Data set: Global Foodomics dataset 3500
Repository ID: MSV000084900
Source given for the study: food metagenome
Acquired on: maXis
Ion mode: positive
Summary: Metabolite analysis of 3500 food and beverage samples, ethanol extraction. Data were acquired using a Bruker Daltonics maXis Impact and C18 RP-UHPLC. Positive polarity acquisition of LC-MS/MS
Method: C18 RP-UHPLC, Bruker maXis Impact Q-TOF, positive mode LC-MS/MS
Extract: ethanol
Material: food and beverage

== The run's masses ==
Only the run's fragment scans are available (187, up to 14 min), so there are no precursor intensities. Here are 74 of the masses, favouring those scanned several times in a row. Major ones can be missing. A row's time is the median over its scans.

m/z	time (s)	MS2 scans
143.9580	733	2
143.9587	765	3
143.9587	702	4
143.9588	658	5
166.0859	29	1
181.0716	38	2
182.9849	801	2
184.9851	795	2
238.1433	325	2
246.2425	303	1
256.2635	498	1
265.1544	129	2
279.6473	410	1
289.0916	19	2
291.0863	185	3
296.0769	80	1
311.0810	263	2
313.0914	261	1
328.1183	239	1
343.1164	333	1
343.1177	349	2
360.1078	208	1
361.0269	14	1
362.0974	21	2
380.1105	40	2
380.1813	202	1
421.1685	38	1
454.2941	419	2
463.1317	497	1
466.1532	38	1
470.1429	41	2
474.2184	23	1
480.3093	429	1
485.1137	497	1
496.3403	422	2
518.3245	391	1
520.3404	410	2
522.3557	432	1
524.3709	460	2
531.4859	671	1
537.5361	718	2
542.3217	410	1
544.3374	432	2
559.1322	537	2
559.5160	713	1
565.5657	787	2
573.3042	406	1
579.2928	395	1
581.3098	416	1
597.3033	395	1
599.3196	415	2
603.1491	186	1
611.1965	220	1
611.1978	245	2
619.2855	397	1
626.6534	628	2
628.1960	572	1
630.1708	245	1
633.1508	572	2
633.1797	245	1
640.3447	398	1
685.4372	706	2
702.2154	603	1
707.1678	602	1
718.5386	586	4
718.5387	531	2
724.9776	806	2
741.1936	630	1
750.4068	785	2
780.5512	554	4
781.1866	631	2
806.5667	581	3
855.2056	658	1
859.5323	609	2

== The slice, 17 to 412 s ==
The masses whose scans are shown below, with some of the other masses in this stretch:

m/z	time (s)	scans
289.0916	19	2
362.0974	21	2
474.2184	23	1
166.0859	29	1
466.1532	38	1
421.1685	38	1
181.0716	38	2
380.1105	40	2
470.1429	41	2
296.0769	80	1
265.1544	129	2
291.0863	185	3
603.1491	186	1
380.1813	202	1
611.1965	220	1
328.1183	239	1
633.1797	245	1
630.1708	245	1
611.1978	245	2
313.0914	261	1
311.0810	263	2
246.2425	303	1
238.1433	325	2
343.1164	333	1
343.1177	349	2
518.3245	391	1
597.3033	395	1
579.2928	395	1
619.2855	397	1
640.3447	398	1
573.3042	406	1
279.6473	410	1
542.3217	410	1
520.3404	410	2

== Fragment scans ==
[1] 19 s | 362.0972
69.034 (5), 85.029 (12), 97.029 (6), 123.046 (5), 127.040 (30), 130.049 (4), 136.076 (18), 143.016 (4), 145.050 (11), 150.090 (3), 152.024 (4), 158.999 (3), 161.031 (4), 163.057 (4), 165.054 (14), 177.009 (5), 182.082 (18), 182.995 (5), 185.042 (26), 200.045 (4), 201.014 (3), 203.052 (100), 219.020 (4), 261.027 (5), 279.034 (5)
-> Low-mass fragments fit 136.076 C8H10NO+, 69.034 C4H5O+. Commonly read as 136.076 (tyrosine immonium), though other structures fit.

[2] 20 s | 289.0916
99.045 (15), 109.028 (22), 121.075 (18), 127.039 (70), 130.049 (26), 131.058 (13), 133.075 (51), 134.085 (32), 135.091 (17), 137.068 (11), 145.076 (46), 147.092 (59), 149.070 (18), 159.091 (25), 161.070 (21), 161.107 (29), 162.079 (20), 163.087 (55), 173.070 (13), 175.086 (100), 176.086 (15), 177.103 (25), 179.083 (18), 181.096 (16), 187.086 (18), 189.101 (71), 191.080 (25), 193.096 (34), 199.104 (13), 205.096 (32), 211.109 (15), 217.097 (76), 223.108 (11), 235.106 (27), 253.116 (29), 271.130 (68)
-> Composition C12H17O8+; not identified further. This scan alone may not settle the call. Much of the strong signal is not assigned to this ion.

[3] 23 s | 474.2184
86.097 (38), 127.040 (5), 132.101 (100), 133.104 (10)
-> Ion formula probably C19H32N5O9+. This scan alone may not settle the call.
Peak formulas, by exact mass: 86.097 C5H12N+; 132.101 C6H14NO2+

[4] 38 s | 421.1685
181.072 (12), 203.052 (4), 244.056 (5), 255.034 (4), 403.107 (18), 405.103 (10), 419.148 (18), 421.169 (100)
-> Ion formula probably C16H30NaO11+. This scan alone may not settle the call.

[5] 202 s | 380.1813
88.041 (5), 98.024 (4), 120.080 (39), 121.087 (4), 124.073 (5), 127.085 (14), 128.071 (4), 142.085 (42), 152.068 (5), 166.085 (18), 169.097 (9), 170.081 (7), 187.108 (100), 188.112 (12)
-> Tentatively Asp-Val-Phe, CC(C)C(NC(=O)C(N)CC(=O)O)C(=O)NC(Cc1ccccc1)C(=O)O or a related isomer (C18H25N3O6, [M+H]+). Class: Polypeptides.
Peak formulas, by exact mass: 98.024 C4H4NO2+; 120.080 C8H10N+; 121.087 C5H13O3+; 128.071 C6H10NO2+; 142.085 C7H12NO2+; 166.085 C9H12NO2+; 169.097 C8H13N2O2+; 170.081 C8H12NO3+; 187.108 C8H15N2O3+

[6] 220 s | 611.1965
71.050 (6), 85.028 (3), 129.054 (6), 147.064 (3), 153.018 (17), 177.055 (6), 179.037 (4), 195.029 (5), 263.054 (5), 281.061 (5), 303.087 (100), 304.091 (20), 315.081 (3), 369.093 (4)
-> Tentatively Hesperidin, COc1ccc(C2CC(=O)c3c(O)cc(OC4OC(COC5OC(C)C(O)C(O)C5O)C(O)C(O)C4O)cc3O2)cc1O or a related isomer (C28H34O15, [M+H]+).

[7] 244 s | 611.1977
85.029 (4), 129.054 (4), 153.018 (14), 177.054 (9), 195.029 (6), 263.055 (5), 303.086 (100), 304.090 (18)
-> Tentatively Hesperidin, COc1ccc(C2CC(=O)c3c(O)cc(OC4OC(COC5OC(C)C(O)C(O)C5O)C(O)C(O)C4O)cc3O2)cc1O or a related isomer (C28H34O15, [M+H]+). Class: Flavonoids.
Peak formulas, by exact mass: 85.029 C4H5O2+; 129.054 C6H9O3+; 153.018 C7H5O4+; 177.054 C10H9O3+; 195.029 C9H7O5+; 263.055 C13H11O6+; 303.086 C16H15O6+

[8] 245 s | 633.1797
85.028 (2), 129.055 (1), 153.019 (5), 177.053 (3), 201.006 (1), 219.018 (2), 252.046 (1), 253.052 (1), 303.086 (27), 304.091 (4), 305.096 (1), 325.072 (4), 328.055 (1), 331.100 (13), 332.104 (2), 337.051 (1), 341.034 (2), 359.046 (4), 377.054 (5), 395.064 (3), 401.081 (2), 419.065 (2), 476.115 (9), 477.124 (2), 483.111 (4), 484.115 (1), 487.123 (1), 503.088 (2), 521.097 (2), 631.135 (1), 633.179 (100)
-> Appears at about the same time as scan 7, and together they fit one molecule, C28H34O15, as [M+H]+ there and [M+Na]+ here. From this scan alone: Likely Neohesperidin, COc1ccc(C2CC(=O)c3c(O)cc(OC4OC(CO)C(O)C(O)C4OC4OC(C)C(O)C(O)C4O)cc3O2)cc1O or a close isomer (C28H34O15, [M+Na]+). Class: Flavonoids.
Peak formulas, by exact mass: 85.028 C4H5O2+; 129.055 C6H9O3+; 153.019 C7H5O4+; 177.053 C8H10NaO3+; 303.086 C16H15O6+; 331.100 C12H20NaO9+; 359.046 C10H15O14+; 476.115 C19H24O14+•; 477.124 C19H25O14+; 487.123 C24H23O11+; 633.179 C28H34NaO15+ precursor
Ranked candidates for C28H34O15 [M+Na]+: Neohesperidin, COc1ccc(C2CC(=O)c3c(O)cc(OC4OC(CO)C(O)C(O)C4OC4OC(C)C(O)C(O)C4O)cc3O2)cc1O: 8%; Hesperidin, COc1ccc(C2CC(=O)c3c(O)cc(OC4OC(COC5OC(C)C(O)C(O)C5O)C(O)C(O)C4O)cc3O2)cc1O: 6%; COc1cc(C2CC(=O)c3c(O)cc(OC4OC(CO)C(O)C(O)C4OC4OC(C)C(O)C(O)C4O)cc3O2)ccc1O: 6%; COc1ccc(C=CC(=O)c2c(O)cc(OC3OC(CO)C(O)C(O)C3OC3OC(C)C(O)C(O)C3O)cc2O)cc1O: 6%; Clematin, COc1cc(C2CC(=O)c3c(O)cc(OC4OC(COC5OC(C)C(O)C(O)C5O)C(O)C(O)C4O)cc3O2)ccc1O: 4%; not listed: 70%

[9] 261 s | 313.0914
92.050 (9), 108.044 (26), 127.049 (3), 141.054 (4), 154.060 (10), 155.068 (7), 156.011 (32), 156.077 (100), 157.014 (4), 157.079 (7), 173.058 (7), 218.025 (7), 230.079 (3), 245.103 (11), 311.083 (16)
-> Ion formula probably C14H17O8+. This scan alone may not settle the call.

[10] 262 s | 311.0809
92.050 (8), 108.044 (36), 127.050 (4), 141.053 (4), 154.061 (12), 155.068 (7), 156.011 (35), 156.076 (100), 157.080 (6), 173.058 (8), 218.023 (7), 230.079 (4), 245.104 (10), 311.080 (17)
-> Likely Sulfadimethoxine, COc1cc(NS(=O)(=O)c2ccc(N)cc2)nc(OC)n1 (C12H14N4O4S, [M+H]+). Class: Benzene and substituted derivatives.
Peak formulas, by exact mass: 92.050 C6H6N+ (piece *c1ccc(N)cc1); 108.044 C6H6NO+; 154.061 C6H8N3O2+ (piece *Nc1cc(OC)nc(OC)n1); 156.011 C6H6NO2S+ (piece *S(=O)(=O)c1ccc(N)cc1); 156.076 C6H10N3O2+ (piece *Nc1cc(OC)nc(OC)n1); 218.023 C6H8N3O4S+ (piece *S(=O)(=O)Nc1cc(OC)nc(OC)n1); 245.104 C12H13N4O2+; 311.080 C12H15N4O4S+ precursor
Ranked candidates for C12H14N4O4S [M+H]+: Sulfadimethoxine, COc1cc(NS(=O)(=O)c2ccc(N)cc2)nc(OC)n1: 79%; sulphamoprine, COc1cc(OC)nc(NS(=O)(=O)c2ccc(N)cc2)n1: 9%; Sulfadoxine, COc1ncnc(NS(=O)(=O)c2ccc(N)cc2)c1OC: 5%; not listed: 7%

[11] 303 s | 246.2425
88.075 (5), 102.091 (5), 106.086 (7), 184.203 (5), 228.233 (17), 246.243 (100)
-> Composition C14H32NO2+; not identified further. This scan alone may not settle the call.

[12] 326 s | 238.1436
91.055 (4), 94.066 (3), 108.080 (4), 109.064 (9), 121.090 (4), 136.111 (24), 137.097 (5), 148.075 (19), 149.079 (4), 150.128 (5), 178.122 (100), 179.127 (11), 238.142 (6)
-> Ion C13H20NO3+, likely [M+H]+ of C13H19NO3; structure open. This scan alone may not settle the call.
Peak formulas, by exact mass: 136.111 C9H14N+; 148.075 C9H10NO+; 150.128 C10H16N+; 178.122 C11H16NO+; 238.142 C13H20NO3+ precursor

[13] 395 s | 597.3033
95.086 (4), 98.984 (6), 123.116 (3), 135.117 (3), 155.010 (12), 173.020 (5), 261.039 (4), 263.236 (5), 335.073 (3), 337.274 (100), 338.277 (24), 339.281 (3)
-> A weak lead: LPI 18:2, C27H49O12P, [M+H]+.
Peak formulas, by exact mass: 98.984 H4O4P+; 155.010 C3H8O5P+; 173.020 C3H10O6P+; 261.039 C13H9O6+; 263.236 C18H31O+; 337.274 C21H37O3+

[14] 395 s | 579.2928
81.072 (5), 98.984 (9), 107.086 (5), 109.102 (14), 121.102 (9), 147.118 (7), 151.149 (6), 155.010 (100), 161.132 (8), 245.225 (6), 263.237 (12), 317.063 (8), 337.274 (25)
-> Ion formula probably C27H48O11P+. Class: Glycerophospholipids.
Peak formulas, by exact mass: 98.984 H4O4P+; 107.086 C8H11+; 109.102 C8H13+; 121.102 C9H13+; 151.149 C11H19+; 155.010 C3H8O5P+; 161.132 C12H17+; 263.237 C18H31O+; 317.063 C9H18O10P+; 337.274 C21H37O3+

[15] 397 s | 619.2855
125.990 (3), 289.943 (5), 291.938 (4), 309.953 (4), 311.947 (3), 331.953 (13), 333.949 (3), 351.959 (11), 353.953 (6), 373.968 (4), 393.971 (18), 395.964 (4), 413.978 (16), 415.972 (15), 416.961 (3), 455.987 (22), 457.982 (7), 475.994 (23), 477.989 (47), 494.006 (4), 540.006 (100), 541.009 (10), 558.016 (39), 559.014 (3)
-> Elutes with scan 13, and the two masses fit one molecule, C27H49O12P, as [M+H]+ there and [M+Na]+ here. The ion is then C27H49NaO12P+.

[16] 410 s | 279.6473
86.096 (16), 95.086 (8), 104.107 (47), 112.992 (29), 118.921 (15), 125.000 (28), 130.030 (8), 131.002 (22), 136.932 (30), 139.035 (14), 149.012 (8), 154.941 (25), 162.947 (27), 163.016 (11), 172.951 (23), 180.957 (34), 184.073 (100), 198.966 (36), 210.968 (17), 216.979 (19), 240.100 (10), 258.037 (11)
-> Reads as inorganic or metal-containing ion. This scan alone may not settle the call.

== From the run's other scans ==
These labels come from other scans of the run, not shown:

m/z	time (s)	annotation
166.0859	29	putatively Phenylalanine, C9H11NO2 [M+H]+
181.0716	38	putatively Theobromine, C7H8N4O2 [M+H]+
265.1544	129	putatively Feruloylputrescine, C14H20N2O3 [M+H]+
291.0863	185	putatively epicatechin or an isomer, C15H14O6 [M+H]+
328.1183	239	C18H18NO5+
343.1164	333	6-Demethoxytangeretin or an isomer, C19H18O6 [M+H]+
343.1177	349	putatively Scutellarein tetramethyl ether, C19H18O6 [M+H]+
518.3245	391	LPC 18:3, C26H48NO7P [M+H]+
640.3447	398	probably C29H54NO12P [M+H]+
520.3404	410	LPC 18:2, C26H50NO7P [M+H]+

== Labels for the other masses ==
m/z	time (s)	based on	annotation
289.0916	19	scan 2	probably C12H17O8+ (the spectrum may be mixed)
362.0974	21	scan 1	unknown
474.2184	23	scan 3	tentatively C19H32N5O9+
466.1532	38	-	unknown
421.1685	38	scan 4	tentatively C16H30NaO11+
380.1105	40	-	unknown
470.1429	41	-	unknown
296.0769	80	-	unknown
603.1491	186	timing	probably [2M+Na]+ of the molecule that gives 291.0863 (putatively epicatechin or an isomer)
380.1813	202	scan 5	tentatively Asp-Val-Phe or an isomer, C18H25N3O6 [M+H]+
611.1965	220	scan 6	tentatively Hesperidin or an isomer, C28H34O15 [M+H]+
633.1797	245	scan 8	likely Neohesperidin or an isomer, C28H34O15 [M+Na]+
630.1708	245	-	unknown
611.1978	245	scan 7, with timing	tentatively Hesperidin or an isomer, C28H34O15 [M+H]+, though it may just be [M+H]+ of the molecule that gives 633.1797 (likely Neohesperidin or an isomer)
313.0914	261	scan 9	tentatively C14H17O8+
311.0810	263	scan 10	likely Sulfadimethoxine, C12H14N4O4S [M+H]+, often an added standard
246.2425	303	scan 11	probably C14H32NO2+
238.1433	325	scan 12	probably C13H19NO3 [M+H]+
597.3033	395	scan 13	tentatively LPI 18:2, C27H49O12P [M+H]+
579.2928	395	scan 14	tentatively C27H48O11P+
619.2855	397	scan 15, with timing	probably [M+Na]+ of the molecule that gives 597.3033 (tentatively LPI 18:2)
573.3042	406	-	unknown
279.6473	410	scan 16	probably an inorganic or metal-containing ion
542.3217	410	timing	probably [M+Na]+ of the molecule that gives 520.3404 (LPC 18:2)

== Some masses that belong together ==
- At 185 s, 2 masses probably come from one molecule, putatively epicatechin or an isomer (C15H14O6): 291.0863 [M+H]+ and 603.1491 [2M+Na]+.
- At 395 s, 2 masses probably come from one molecule, tentatively LPI 18:2 (C27H49O12P): 597.3033 [M+H]+ and 619.2855 [M+Na]+.
- At 410 s, 2 masses probably come from one molecule, LPC 18:2 (C26H50NO7P): 520.3404 [M+H]+ and 542.3217 [M+Na]+.